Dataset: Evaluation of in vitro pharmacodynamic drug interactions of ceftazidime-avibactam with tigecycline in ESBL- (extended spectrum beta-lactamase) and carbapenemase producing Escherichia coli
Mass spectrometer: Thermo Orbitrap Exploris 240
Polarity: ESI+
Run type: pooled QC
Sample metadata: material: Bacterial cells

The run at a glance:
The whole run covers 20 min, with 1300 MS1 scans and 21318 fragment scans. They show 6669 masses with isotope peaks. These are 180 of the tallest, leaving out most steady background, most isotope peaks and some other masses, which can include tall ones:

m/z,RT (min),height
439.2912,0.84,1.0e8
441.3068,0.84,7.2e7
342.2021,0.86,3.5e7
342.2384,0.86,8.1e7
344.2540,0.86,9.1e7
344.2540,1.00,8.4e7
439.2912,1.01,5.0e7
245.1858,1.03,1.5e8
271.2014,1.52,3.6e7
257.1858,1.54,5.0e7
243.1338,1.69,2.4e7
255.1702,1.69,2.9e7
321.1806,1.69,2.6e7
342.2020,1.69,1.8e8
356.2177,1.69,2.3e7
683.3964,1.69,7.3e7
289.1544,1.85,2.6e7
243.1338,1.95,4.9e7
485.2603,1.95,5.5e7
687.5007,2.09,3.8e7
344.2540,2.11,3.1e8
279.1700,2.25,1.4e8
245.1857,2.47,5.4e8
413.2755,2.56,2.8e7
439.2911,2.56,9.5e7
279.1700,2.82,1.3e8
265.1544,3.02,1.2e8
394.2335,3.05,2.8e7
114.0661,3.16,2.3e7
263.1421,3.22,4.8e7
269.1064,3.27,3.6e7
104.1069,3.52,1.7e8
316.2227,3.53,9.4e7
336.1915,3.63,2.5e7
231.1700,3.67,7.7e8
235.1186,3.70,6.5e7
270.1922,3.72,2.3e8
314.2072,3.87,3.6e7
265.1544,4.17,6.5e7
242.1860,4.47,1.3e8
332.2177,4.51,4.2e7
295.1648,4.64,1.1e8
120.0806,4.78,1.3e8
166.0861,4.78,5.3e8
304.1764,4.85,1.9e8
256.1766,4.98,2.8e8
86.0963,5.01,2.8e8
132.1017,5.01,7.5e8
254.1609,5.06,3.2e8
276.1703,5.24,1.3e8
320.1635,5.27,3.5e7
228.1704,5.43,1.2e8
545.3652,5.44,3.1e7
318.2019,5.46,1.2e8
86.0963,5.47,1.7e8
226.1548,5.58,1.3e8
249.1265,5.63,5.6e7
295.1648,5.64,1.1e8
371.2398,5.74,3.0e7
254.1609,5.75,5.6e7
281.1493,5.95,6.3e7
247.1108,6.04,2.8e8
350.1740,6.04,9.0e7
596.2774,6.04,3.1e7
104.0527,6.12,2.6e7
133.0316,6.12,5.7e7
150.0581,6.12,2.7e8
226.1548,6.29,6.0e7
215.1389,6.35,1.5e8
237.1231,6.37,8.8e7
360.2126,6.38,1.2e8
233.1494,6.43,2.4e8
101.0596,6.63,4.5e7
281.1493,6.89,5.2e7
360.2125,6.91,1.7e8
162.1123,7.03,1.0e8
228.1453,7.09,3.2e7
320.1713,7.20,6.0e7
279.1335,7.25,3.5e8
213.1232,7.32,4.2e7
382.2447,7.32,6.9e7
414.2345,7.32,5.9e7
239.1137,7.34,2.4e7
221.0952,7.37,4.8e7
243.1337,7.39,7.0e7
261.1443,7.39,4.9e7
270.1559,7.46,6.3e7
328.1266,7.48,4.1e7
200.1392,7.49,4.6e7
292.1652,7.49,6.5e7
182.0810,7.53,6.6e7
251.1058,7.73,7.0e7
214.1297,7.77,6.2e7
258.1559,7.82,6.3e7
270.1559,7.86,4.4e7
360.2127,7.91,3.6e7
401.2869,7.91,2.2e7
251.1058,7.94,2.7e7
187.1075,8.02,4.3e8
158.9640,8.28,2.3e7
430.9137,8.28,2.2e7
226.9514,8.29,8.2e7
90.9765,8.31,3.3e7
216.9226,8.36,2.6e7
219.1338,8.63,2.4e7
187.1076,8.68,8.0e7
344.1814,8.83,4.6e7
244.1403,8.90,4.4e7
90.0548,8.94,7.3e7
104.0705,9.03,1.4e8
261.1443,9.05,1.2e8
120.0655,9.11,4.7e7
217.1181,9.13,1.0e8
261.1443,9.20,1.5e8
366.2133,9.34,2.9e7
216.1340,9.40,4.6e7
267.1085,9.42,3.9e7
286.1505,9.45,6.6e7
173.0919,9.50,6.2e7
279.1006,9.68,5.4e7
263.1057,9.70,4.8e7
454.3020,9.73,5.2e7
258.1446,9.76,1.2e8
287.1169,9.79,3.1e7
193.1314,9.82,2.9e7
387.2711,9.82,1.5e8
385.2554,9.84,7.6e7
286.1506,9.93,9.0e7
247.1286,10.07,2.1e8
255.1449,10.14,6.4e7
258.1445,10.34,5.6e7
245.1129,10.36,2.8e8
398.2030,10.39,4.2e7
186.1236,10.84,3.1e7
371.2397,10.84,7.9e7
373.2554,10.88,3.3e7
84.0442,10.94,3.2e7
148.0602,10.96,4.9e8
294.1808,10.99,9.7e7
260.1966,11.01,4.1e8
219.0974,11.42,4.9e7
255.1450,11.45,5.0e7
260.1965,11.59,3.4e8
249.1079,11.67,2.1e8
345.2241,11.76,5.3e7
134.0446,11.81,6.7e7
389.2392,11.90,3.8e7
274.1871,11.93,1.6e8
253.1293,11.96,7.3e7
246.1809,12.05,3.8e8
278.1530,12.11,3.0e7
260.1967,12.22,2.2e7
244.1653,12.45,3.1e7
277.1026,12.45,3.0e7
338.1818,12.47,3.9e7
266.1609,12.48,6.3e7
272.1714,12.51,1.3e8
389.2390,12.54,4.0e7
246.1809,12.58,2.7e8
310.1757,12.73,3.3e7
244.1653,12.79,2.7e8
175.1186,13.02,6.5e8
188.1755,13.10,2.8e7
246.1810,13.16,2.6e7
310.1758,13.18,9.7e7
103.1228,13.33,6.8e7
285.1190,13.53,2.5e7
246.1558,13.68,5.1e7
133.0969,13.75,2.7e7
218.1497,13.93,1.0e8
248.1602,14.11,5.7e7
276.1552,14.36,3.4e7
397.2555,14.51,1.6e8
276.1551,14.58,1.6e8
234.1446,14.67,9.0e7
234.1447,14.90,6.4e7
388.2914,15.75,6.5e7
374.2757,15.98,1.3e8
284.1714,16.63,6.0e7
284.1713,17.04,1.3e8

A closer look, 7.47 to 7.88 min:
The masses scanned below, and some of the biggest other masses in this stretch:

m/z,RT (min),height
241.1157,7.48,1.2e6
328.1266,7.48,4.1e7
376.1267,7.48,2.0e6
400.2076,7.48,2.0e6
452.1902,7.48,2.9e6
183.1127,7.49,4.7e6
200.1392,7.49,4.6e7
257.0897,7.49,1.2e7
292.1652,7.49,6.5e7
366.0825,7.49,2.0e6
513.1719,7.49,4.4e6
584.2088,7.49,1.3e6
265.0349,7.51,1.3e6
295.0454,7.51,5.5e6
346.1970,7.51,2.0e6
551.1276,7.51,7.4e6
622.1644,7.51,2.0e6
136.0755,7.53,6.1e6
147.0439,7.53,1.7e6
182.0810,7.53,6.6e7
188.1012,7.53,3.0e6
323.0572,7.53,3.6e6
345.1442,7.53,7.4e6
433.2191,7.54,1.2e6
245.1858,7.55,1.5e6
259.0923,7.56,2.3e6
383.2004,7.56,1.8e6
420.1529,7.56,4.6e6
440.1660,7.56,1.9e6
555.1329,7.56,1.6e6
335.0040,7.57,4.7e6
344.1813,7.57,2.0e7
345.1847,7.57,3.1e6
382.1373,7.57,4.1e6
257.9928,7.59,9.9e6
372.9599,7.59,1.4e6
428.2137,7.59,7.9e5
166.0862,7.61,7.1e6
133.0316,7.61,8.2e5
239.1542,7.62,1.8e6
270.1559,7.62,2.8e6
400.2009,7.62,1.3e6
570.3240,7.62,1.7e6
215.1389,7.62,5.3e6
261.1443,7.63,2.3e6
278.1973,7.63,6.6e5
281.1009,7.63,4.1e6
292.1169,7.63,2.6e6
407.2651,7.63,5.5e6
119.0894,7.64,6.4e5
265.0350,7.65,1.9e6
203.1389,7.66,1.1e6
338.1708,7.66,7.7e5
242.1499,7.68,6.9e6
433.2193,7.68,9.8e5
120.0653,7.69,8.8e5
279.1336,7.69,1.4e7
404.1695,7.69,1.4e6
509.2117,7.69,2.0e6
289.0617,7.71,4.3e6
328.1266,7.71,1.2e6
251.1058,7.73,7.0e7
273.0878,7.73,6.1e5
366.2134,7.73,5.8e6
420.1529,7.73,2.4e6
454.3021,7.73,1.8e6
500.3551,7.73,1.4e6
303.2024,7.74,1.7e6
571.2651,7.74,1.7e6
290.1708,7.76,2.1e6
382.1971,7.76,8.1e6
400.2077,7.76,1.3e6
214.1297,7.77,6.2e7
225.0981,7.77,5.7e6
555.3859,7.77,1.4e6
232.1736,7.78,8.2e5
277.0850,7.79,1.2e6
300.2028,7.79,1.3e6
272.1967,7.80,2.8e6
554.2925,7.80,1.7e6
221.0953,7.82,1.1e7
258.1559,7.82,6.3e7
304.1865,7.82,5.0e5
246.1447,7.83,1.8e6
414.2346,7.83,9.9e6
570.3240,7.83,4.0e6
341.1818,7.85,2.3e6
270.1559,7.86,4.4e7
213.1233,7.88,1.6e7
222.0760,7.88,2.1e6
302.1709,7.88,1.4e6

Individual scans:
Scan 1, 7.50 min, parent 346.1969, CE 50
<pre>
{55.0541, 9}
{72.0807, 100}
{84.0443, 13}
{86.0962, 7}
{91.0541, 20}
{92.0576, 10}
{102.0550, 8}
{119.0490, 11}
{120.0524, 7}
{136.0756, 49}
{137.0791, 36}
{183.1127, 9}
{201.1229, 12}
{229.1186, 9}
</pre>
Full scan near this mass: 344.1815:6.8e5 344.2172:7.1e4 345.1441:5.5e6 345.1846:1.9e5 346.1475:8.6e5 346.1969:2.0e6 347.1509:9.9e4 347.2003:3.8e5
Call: [M+H]+ of C15H27N3O6; a weak lead is Glu-Val-Val, CC(C)C(NC(=O)C(NC(=O)C(N)CCC(=O)O)C(C)C)C(=O)O or something close to it.
Candidates for C15H27N3O6 [M+H]+, with the chance of each:
  0.09 Glu-Val-Val, CC(C)C(NC(=O)C(NC(=O)C(N)CCC(=O)O)C(C)C)C(=O)O
  0.08 Val-Glu-Val, CC(C)C(N)C(=O)NC(CCC(=O)O)C(=O)NC(C(=O)O)C(C)C
  0.04 Val-Val-Glu, CC(C)C(N)C(=O)NC(C(=O)NC(CCC(=O)O)C(=O)O)C(C)C
  0.79 not listed

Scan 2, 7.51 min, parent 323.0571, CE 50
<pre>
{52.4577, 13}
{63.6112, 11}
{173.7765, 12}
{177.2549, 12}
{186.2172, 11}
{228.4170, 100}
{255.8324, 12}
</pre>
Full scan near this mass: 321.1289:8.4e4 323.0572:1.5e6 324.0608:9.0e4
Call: The ion is C11H16KN4O3S+. Another ion of the same compound would help confirm this. Some main peaks are unassigned, so the spectrum may be mixed.

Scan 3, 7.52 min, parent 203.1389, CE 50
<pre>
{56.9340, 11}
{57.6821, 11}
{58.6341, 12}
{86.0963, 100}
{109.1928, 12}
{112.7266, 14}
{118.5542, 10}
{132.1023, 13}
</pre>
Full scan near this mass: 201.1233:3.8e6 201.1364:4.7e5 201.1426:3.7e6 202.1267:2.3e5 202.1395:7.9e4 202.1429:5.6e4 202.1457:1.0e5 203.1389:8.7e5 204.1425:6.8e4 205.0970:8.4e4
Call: Assigned product ions: 132.1023 C6H14NO2+, 86.0963 C5H12N+. [M+H]+ of C9H18N2O3; a weak lead is Ala-Leu, CC(C)CC(NC(=O)C(C)N)C(=O)O or something close to it. Class: Carboxylic acids and derivatives.
Candidates for C9H18N2O3 [M+H]+, with the chance of each:
  0.43 Ala-Leu, CC(C)CC(NC(=O)C(C)N)C(=O)O
  0.05 Ala-Ile, CCC(C)C(NC(=O)C(C)N)C(=O)O
  0.05 Leu-ala, CC(C)CC(N)C(=O)NC(C)C(=O)O
  0.04 H-Beta-Ala-Leu-OH, CC(C)CC(NC(=O)CCN)C(=O)O
  0.43 not listed

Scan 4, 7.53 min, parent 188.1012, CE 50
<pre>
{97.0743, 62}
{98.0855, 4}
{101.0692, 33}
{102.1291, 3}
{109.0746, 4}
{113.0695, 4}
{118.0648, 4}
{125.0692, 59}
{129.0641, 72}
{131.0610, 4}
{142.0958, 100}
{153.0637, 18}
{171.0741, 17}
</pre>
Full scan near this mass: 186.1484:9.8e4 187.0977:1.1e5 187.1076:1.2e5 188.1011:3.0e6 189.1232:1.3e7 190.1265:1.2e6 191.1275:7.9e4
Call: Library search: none. Formula: undetermined. Precursor loses NH3 to 171.0741, H2O + NH3 to 153.0637, CH2O2 to 142.0958.

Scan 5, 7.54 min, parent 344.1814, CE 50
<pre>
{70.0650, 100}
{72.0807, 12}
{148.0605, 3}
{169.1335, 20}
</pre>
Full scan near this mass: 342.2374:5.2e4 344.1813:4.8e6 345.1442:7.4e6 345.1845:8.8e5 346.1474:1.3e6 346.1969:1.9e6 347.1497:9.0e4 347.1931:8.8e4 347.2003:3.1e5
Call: Fragments: 169.1335 C9H17N2O+, 70.0650 C4H8N+. [M+H]+ of C15H25N3O6; probably Pro-Val-Glu, CC(C)C(NC(=O)C1CCCN1)C(=O)NC(CCC(=O)O)C(=O)O or a near isomer.

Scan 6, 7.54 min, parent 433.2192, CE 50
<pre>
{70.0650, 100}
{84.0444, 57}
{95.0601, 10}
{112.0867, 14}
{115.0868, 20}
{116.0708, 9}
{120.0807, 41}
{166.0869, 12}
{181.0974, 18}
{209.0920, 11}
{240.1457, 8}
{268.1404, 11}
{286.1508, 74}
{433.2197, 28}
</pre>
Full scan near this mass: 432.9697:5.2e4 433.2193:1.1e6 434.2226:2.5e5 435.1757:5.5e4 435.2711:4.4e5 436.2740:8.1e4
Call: Assigned product ions: 286.1508 C11H20N5O4+, 70.0650 C4H8N+. Ion C20H29N6O5+, likely [M+H]+ of C20H28N6O5; structure open. Class: Polypeptides.
Candidates for C20H28N6O5 [M+H]+, with the chance of each:
  0.13 N=C(N)NCCCC(NC(=O)C1CCC(=O)N1)C(=O)NC(Cc1ccccc1)C(=O)O (in silico)
  0.87 not listed

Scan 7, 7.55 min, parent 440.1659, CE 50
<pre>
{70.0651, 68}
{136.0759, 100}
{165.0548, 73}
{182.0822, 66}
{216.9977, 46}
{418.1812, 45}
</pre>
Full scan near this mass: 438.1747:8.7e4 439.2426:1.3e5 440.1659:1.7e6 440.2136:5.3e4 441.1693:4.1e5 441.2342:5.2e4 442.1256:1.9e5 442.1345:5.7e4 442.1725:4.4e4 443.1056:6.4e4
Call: Fragment formulas: 165.0548 C9H9O3+, 136.0759 C8H10NO+. Ion C19H26N3O9+, likely [M+H]+ of C19H25N3O9; structure open.
Candidates for C19H25N3O9 [M+H]+, with the chance of each:
  0.15 Glu-Glu-Tyr, NC(CCC(=O)O)C(=O)NC(CCC(=O)O)C(=O)NC(Cc1ccc(O)cc1)C(=O)O
  0.85 not listed

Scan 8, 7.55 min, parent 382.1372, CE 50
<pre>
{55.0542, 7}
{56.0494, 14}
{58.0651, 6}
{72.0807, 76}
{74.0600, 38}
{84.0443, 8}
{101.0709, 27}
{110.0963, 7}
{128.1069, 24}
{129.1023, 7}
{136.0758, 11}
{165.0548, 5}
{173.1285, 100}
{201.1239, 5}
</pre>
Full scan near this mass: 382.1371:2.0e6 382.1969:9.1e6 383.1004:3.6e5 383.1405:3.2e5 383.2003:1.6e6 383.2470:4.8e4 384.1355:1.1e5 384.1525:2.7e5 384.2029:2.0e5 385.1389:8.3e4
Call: Appears at about the same time as scan 5, and the two masses fit one molecule, C15H25N3O6, as [M+H]+ there and [M+K]+ here. [M+K]+ of C15H25N3O6; a weak lead is Pro-Val-Glu, CC(C)C(NC(=O)C1CCCN1)C(=O)NC(CCC(=O)O)C(=O)O or something close to it. Another ion of the same compound would help confirm this. The spectrum may be mixed.

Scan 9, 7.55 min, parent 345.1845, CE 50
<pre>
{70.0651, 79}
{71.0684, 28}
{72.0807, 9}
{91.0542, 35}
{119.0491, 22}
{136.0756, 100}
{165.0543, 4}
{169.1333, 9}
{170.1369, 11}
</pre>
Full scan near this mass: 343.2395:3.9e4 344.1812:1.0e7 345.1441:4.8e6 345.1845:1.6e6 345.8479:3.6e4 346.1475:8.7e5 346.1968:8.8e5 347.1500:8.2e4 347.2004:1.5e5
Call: Ion C15H26N3O6+, likely [M+H]+ of C15H25N3O6; structure open. What was isolated is the M+1 isotope of that ion. The spectrum may be mixed.

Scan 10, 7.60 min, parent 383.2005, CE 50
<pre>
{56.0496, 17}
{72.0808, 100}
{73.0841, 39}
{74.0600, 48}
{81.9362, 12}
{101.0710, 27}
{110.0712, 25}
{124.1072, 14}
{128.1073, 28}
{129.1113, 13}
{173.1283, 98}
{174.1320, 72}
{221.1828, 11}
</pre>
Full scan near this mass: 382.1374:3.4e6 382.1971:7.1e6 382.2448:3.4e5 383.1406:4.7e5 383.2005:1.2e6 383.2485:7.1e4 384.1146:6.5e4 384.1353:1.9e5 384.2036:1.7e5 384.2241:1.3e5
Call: Ion C18H28N3O6+, likely [M+H]+ of C18H27N3O6; structure open. What was isolated is the M+1 isotope of that ion.

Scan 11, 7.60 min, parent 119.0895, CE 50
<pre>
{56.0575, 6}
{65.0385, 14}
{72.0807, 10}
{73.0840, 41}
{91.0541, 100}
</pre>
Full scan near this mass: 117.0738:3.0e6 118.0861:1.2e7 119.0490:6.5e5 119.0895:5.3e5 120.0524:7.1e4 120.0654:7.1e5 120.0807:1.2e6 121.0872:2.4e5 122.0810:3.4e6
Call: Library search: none. Formula: undetermined. Precursor loses CH2O2 to 73.0840. The spectrum may be mixed.

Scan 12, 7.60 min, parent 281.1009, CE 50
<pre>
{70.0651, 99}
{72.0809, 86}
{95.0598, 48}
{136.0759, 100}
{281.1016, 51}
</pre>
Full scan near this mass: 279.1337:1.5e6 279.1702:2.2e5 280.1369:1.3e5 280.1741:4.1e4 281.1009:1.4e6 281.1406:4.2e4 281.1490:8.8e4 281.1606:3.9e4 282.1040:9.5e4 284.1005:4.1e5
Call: Ion C13H14N4NaO2+, likely [M+Na]+ of C13H14N4O2; structure open. This scan alone may not settle the call.
Candidates for C13H14N4O2 [M+Na]+, with the chance of each:
  0.34 1-[2-(dimethylamino)ethyl]chromeno[3,4-d]triazol-4-one, CN(C)CCn1nnc2c(=O)oc3ccccc3c21
  0.66 not listed

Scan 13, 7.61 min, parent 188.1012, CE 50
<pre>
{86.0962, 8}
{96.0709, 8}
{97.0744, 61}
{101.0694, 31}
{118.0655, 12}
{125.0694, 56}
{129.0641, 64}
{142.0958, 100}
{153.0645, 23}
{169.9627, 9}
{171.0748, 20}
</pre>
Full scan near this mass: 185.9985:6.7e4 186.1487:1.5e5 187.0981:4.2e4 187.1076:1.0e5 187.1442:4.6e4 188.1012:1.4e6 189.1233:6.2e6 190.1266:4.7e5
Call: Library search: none. Formula: undetermined. Precursor loses NH3 to 171.0748, H2O + NH3 to 153.0645, CH2O2 to 142.0958. Small ions: 86.0962 C5H12N+.

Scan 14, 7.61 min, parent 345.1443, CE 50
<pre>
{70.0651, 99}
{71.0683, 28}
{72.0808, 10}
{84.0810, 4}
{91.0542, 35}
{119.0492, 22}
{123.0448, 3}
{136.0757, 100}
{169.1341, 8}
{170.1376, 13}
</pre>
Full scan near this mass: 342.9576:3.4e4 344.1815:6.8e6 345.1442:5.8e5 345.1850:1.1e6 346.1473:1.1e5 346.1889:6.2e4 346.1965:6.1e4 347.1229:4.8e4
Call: [M+H]+ of C18H20N2O5; probably Tyr-Tyr, NC(Cc1ccc(O)cc1)C(=O)NC(Cc1ccc(O)cc1)C(=O)O or a near isomer. Class: Carboxylic acids and derivatives. The spectrum may be mixed.

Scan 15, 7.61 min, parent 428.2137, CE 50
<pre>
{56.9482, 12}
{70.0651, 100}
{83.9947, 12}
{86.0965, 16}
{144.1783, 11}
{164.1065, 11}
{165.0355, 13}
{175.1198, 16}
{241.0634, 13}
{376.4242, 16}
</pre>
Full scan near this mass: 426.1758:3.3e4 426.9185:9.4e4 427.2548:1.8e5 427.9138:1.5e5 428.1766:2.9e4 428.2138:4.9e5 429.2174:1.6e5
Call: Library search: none. Formula: undetermined. Small ions: 164.1065 C10H14NO+, 86.0965 C5H12N+, 70.0651 C4H8N+.

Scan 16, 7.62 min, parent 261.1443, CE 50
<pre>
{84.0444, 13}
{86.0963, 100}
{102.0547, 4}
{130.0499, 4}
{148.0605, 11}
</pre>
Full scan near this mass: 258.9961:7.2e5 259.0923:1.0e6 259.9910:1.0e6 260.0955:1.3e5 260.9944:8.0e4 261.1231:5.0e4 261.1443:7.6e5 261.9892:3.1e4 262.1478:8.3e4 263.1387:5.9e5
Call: [M+H]+ of C11H20N2O5; probably Leu-Glu, CC(C)CC(N)C(=O)NC(CCC(=O)O)C(=O)O or a near isomer. Class: Carboxylic acids and derivatives.

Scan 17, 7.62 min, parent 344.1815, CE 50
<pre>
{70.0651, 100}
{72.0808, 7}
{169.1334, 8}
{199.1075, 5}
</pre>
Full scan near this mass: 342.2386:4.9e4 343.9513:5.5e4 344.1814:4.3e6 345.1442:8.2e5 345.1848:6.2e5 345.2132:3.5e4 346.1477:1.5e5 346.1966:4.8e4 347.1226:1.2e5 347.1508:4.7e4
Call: [M+H]+ of C15H25N3O6; a weak lead is Pro-Glu-Val, CC(C)C(NC(=O)C(CCC(=O)O)NC(=O)C1CCCN1)C(=O)O or something close to it. Class: Carboxylic acids and derivatives.

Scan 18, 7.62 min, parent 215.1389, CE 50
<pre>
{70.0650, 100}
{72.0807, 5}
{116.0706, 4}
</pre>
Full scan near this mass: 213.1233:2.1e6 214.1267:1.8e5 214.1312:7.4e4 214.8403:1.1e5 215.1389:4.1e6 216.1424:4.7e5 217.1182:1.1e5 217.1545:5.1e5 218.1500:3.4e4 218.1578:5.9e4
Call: Peaks explained: 72.0807 C4H10N+, 70.0650 C4H8N+. [M+H]+ of C10H18N2O3; probably H-Pro-Val-OH, CC(C)C(NC(=O)C1CCCN1)C(=O)O or a near isomer. Class: Carboxylic acids and derivatives.

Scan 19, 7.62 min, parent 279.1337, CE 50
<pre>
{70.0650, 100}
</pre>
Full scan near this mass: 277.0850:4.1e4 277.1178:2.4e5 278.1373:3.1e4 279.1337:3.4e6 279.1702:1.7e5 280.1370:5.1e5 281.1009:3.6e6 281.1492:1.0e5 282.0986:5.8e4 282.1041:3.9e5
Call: Tentative composition C14H19N2O4+. Class: Carboxylic acids and derivatives.
Candidates for C14H18N2O4 [M+H]+, with the chance of each:
  0.44 prolyltyrosine, O=C(O)C(Cc1ccc(O)cc1)NC(=O)C1CCCN1
  0.56 not listed

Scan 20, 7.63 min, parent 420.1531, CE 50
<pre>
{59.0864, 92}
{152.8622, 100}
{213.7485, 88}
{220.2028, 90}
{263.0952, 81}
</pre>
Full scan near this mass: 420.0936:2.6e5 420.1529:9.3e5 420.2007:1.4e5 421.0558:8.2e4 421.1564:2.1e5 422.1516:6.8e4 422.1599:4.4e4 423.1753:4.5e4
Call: The ion is C18H27KN3O6+. Another ion of the same compound would help confirm this.

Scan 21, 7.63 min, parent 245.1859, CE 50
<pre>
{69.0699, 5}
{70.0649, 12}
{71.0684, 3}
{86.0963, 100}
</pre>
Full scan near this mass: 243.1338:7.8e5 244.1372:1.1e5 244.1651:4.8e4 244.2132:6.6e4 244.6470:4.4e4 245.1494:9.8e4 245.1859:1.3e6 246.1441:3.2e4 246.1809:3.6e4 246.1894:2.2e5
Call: [M+H]+ of C12H24N2O3; a weak lead is H-Leu-Ile-OH, CCC(C)C(NC(=O)C(N)CC(C)C)C(=O)O or something close to it. Class: Carboxylic acids and derivatives.

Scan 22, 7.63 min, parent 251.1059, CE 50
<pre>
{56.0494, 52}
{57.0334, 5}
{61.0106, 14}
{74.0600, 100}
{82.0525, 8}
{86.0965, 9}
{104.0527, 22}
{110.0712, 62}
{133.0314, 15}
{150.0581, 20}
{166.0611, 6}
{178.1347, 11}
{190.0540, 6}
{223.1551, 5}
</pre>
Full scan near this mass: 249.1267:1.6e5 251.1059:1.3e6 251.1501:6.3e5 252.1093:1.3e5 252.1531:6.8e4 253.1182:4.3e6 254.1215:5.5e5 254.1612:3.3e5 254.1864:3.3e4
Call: Fragment formulas: 150.0581 C5H12NO2S+, 133.0314 C5H9O2S+, 104.0527 C4H10NS+, 74.0600 C3H8NO+, 61.0106 C2H5S+, 56.0494 C3H6N+. [M+H]+ of C9H18N2O4S; probably Thr-Met, CSCCC(NC(=O)C(N)C(C)O)C(=O)O or a near isomer. Class: Carboxylic acids and derivatives.

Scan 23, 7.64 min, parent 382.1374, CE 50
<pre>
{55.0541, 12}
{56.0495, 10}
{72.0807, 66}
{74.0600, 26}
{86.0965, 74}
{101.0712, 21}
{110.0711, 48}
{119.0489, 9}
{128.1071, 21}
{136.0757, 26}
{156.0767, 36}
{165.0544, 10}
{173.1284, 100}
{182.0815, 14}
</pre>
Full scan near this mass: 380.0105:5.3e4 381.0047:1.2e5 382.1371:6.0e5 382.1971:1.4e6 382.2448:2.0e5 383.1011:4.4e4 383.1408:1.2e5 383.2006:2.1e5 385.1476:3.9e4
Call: Elutes with scan 5, and the two masses fit one molecule, C15H25N3O6, as [M+H]+ there and [M+K]+ here. [M+K]+ of C15H25N3O6; a weak lead is Pro-Val-Glu, CC(C)C(NC(=O)C1CCCN1)C(=O)NC(CCC(=O)O)C(=O)O or something close to it. Another ion of the same compound would help confirm this. The spectrum may be mixed.

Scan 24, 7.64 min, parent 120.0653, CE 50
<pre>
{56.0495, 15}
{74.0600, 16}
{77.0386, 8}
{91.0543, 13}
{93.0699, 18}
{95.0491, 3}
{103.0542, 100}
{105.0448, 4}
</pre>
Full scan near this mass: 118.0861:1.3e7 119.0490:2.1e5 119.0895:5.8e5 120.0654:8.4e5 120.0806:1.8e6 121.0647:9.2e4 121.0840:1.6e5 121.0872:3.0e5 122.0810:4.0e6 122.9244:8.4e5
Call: Fragment formulas: 74.0600 C3H8NO+, 56.0495 C3H6N+. The ion is C4H10NO3+. The spectrum may be mixed.

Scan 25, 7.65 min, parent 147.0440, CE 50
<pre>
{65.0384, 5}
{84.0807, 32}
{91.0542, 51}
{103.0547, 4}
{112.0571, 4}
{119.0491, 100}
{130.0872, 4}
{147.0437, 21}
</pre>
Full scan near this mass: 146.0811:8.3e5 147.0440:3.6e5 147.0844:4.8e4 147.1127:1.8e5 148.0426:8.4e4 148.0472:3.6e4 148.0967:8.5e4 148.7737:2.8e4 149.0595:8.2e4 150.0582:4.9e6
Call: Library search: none. Formula: undetermined. Precursor loses CO to 119.0491. Small ions: 91.0542 C7H7+, 84.0807 C5H10N+.

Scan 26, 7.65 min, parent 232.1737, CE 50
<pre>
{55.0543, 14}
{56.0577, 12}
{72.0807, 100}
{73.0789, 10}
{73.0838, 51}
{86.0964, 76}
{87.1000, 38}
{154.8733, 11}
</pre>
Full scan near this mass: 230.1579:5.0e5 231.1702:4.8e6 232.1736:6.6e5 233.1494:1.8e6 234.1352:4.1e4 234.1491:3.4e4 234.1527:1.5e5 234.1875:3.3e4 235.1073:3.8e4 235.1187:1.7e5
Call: [M+H]+ of C11H22N2O3; a weak lead is ValylIsoleucine, CCC(C)C(NC(=O)C(N)C(C)C)C(=O)O or something close to it. Class: Carboxylic acids and derivatives. What was isolated is the M+1 isotope of that ion.

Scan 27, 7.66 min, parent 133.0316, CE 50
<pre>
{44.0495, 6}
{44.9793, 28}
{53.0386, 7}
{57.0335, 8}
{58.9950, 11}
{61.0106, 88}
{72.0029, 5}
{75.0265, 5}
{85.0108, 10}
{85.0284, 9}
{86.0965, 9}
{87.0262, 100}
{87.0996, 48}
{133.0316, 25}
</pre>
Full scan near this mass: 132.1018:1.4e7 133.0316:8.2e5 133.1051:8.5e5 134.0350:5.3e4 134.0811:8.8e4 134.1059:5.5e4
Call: Fragment formulas: 87.0262 C4H7S+, 61.0106 C2H5S+, 58.9950 C2H3S+, 44.9793 CHS+. Ion C5H9O2S+, likely [M+H]+ of C5H8O2S; structure open. The spectrum may be mixed.
Candidates for C5H8O2S [M+H]+, with the chance of each:
  0.19 3-methylsulfanyloxolan-2-one, CSC1CCOC1=O
  0.81 not listed

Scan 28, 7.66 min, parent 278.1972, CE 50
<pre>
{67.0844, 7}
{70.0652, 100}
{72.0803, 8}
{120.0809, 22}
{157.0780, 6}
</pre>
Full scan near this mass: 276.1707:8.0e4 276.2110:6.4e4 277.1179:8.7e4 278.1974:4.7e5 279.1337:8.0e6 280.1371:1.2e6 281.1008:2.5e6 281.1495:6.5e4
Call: The ion is C14H24N5O+.

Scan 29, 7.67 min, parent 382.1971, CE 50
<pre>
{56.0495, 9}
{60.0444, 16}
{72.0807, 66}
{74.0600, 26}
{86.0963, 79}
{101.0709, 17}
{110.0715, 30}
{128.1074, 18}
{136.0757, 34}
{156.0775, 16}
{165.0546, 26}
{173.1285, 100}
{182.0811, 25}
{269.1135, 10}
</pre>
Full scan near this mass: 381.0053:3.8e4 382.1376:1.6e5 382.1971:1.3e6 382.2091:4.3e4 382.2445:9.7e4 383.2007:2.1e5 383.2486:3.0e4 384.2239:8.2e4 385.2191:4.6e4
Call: Assigned product ions: 173.1285 C8H17N2O2+, 86.0963 C5H12N+. Ion C18H28N3O6+, likely [M+H]+ of C18H27N3O6; structure open. Class: Polypeptides.
Candidates for C18H27N3O6 [M+H]+, with the chance of each:
  0.24 Leu-Ser-Tyr, CC(C)CC(N)C(=O)NC(CO)C(=O)NC(Cc1ccc(O)cc1)C(=O)O
  0.15 Ile-Ser-Tyr, CCC(C)C(N)C(=O)NC(CO)C(=O)NC(Cc1ccc(O)cc1)C(=O)O
  0.61 not listed

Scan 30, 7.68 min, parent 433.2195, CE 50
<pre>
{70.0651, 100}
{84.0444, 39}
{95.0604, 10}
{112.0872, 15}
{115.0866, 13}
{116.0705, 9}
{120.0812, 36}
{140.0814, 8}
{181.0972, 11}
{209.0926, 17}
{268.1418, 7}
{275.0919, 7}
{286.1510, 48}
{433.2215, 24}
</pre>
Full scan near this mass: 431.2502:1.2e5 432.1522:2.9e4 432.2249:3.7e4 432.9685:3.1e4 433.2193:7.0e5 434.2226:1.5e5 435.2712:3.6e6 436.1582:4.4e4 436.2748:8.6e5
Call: Fragments: 286.1510 C11H20N5O4+, 70.0651 C4H8N+. Ion C20H29N6O5+, likely [M+H]+ of C20H28N6O5; structure open. Class: Polypeptides.
Candidates for C20H28N6O5 [M+H]+, with the chance of each:
  0.13 N=C(N)NCCCC(NC(=O)C1CCC(=O)N1)C(=O)NC(Cc1ccccc1)C(=O)O (in silico)
  0.87 not listed

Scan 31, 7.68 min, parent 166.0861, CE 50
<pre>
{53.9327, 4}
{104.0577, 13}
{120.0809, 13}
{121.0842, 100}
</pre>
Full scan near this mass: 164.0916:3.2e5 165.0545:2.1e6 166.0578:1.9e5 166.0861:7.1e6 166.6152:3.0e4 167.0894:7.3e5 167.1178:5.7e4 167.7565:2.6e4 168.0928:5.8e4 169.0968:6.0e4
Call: The ion is C9H12NO2+. Some main peaks are unassigned, so the spectrum may be mixed.

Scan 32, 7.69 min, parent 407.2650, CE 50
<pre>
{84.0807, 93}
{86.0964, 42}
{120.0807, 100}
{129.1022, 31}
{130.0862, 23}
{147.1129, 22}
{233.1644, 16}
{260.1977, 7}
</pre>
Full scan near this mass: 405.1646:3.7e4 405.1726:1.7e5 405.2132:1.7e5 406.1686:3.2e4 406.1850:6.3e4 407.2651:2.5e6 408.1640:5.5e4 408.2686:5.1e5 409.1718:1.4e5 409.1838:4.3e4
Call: [M+H]+ of C21H34N4O4; a weak lead is phenylalanylleucyllysine, CC(C)CC(NC(=O)C(N)Cc1ccccc1)C(=O)NC(CCCCN)C(=O)O or something close to it. Class: Polypeptides.

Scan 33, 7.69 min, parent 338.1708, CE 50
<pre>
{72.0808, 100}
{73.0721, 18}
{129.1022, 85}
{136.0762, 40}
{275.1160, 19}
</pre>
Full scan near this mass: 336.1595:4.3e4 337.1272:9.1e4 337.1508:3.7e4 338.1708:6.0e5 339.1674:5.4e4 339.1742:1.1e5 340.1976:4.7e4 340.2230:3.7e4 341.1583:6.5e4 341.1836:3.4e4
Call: [M+H]+ of C16H23N3O5; a weak lead is Gly-Val-Tyr, CC(C)C(NC(=O)CN)C(=O)NC(Cc1ccc(O)cc1)C(=O)O or something close to it.
Candidates for C16H23N3O5 [M+H]+, with the chance of each:
  0.37 Gly-Val-Tyr, CC(C)C(NC(=O)CN)C(=O)NC(Cc1ccc(O)cc1)C(=O)O
  0.06 Tyr-Gly-Val, CC(C)C(NC(=O)CNC(=O)C(N)Cc1ccc(O)cc1)C(=O)O
  0.05 Val-Gly-Tyr, CC(C)C(N)C(=O)NCC(=O)NC(Cc1ccc(O)cc1)C(=O)O
  0.03 CC(C)C(NC(=O)CN)C(=O)NC(Cc1cccc(O)c1)C(=O)O (in silico)
  0.49 not listed

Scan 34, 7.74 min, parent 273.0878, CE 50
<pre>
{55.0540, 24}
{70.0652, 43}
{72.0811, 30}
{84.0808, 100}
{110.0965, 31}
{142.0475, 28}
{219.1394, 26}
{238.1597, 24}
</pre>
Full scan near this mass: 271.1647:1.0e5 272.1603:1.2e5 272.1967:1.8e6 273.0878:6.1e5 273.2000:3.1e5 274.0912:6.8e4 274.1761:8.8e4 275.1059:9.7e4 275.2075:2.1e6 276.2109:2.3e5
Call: Appears at about the same time as scan 22, and the two masses fit one molecule, C9H18N2O4S, as [M+H]+ there and [M+Na]+ here. [M+Na]+ of C9H18N2O4S; probably Thr-Met, CSCCC(NC(=O)C(N)C(C)O)C(=O)O or a near isomer. Class: Carboxylic acids and derivatives. Another ion of the same compound would help confirm this.

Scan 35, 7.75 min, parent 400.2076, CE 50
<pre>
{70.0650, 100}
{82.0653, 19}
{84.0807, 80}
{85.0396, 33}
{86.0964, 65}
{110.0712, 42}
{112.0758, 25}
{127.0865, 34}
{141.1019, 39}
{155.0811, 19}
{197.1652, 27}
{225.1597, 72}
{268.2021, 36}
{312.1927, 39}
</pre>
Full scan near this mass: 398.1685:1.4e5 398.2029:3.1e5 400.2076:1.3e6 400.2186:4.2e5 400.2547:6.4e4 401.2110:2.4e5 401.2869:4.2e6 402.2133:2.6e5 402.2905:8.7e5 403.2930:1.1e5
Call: The ion is C18H30N3O7+. Another ion of the same compound would help confirm this.

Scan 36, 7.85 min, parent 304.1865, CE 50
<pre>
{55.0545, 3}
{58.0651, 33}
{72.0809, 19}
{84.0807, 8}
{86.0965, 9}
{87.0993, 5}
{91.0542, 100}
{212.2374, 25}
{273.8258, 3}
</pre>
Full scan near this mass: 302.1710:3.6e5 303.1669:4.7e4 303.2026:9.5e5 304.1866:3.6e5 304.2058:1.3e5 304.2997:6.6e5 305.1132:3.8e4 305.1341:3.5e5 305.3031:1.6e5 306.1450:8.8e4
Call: The ion is C13H26N3O5+. Another ion of the same compound would help confirm this.

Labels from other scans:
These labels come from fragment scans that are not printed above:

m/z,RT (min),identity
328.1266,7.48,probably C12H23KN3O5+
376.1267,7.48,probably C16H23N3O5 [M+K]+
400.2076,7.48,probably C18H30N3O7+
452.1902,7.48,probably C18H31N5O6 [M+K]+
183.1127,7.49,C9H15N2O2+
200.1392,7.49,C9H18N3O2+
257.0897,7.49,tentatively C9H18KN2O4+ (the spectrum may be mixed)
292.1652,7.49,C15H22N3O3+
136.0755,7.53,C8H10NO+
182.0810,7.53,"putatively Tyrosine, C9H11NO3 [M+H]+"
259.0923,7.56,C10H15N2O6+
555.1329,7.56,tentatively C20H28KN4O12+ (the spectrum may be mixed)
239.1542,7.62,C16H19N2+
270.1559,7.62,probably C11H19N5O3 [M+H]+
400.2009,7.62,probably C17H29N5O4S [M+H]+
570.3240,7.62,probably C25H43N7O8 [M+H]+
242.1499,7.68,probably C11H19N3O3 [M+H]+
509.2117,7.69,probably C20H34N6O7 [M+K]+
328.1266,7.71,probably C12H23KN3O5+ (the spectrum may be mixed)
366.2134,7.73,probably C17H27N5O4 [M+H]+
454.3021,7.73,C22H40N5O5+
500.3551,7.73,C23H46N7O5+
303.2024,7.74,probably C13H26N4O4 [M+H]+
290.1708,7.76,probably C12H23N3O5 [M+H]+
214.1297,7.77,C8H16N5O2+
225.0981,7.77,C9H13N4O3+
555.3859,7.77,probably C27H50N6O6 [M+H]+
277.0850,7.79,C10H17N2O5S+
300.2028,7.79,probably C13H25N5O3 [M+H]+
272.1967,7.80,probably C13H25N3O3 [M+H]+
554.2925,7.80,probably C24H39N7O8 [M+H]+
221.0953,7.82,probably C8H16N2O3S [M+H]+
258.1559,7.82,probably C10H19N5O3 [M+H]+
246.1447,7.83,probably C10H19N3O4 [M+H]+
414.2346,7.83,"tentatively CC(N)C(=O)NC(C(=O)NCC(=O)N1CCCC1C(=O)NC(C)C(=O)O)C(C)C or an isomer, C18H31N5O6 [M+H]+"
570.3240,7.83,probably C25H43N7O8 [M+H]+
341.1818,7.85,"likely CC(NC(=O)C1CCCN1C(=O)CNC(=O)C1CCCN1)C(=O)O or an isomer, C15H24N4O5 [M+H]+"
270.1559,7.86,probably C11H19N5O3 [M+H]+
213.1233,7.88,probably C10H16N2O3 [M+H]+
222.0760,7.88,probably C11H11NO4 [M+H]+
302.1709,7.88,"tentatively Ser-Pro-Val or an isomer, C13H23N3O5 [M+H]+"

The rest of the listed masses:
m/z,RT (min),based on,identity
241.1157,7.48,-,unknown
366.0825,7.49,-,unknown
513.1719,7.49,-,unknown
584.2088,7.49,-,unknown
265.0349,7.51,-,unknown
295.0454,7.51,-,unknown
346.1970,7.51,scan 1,"tentatively Glu-Val-Val or an isomer, C15H27N3O6 [M+H]+"
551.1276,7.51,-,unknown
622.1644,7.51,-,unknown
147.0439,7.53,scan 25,unknown
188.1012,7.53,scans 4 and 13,unknown
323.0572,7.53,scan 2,probably C11H16KN4O3S+ (the spectrum may be mixed)
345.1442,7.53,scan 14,"likely Tyr-Tyr or an isomer, C18H20N2O5 [M+H]+ (the spectrum may be mixed)"
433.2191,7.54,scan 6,probably C20H28N6O5 [M+H]+
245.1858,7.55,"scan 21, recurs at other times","tentatively H-Leu-Ile-OH or an isomer, C12H24N2O3 [M+H]+ (perhaps background, or a peak's tail)"
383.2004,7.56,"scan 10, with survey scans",probably an isotope peak of 382.1970
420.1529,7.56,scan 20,probably C18H27KN3O6+
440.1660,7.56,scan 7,probably C19H25N3O9 [M+H]+
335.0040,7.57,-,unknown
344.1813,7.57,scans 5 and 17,"likely Pro-Val-Glu or an isomer, C15H25N3O6 [M+H]+"
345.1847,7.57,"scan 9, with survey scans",probably an isotope peak of 344.1813
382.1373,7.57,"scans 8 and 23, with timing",probably [M+K]+ of the molecule that gives 344.1813 (likely Pro-Val-Glu or an isomer)
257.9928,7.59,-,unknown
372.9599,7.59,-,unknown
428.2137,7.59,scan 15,unknown
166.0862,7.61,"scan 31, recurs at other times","probably C9H12NO2+ (the spectrum may be mixed) (perhaps background, or a peak's tail)"
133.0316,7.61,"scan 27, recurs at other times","probably C5H8O2S [M+H]+ (the spectrum may be mixed) (perhaps background, or a peak's tail)"
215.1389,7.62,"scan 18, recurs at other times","likely H-Pro-Val-OH or an isomer, C10H18N2O3 [M+H]+ (perhaps background, or a peak's tail)"
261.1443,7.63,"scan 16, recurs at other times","likely Leu-Glu or an isomer, C11H20N2O5 [M+H]+ (perhaps background, or a peak's tail)"
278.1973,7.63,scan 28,C14H24N5O+
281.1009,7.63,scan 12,probably C13H14N4O2 [M+Na]+
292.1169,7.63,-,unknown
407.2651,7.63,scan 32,"tentatively phenylalanylleucyllysine or an isomer, C21H34N4O4 [M+H]+"
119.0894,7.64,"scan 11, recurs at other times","unknown (perhaps background, or a peak's tail)"
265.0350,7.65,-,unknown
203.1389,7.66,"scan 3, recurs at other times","tentatively Ala-Leu or an isomer, C9H18N2O3 [M+H]+ (perhaps background, or a peak's tail)"
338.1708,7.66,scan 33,"tentatively Gly-Val-Tyr or an isomer, C16H23N3O5 [M+H]+"
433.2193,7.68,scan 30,probably C20H28N6O5 [M+H]+
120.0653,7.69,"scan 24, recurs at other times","probably C4H10NO3+ (the spectrum may be mixed) (perhaps background, or a peak's tail)"
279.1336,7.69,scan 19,tentatively C14H19N2O4+
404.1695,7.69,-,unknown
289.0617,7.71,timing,probably [M+K]+ of the molecule that gives 251.1058 (likely Thr-Met or an isomer)
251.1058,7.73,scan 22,"likely Thr-Met or an isomer, C9H18N2O4S [M+H]+"
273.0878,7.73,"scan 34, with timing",probably [M+Na]+ of the molecule that gives 251.1058 (likely Thr-Met or an isomer)
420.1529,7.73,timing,probably [M+K]+ of the molecule that gives 382.1971 (C18H27N3O6)
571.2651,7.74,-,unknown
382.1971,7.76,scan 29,probably C18H27N3O6 [M+H]+
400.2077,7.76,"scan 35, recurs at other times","probably C18H30N3O7+ (perhaps background, or a peak's tail)"
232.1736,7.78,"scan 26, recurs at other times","perhaps an isotope peak of C11H23N2O3+ (perhaps background, or a peak's tail)"
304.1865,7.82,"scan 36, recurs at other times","probably C13H26N3O5+ (perhaps background, or a peak's tail)"

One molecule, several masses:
- At 7.57 min, 2 masses probably come from one molecule, likely Pro-Val-Glu or an isomer (C15H25N3O6): 344.1813 [M+H]+ and 382.1373 [M+K]+.
- At 7.73 min, 3 masses probably come from one molecule, likely Thr-Met or an isomer (C9H18N2O4S): 251.1058 [M+H]+, 273.0878 [M+Na]+ and 289.0617 [M+K]+.
- At 7.76 min, 2 masses probably come from one molecule, C18H27N3O6: 382.1971 [M+H]+ and 420.1529 [M+K]+.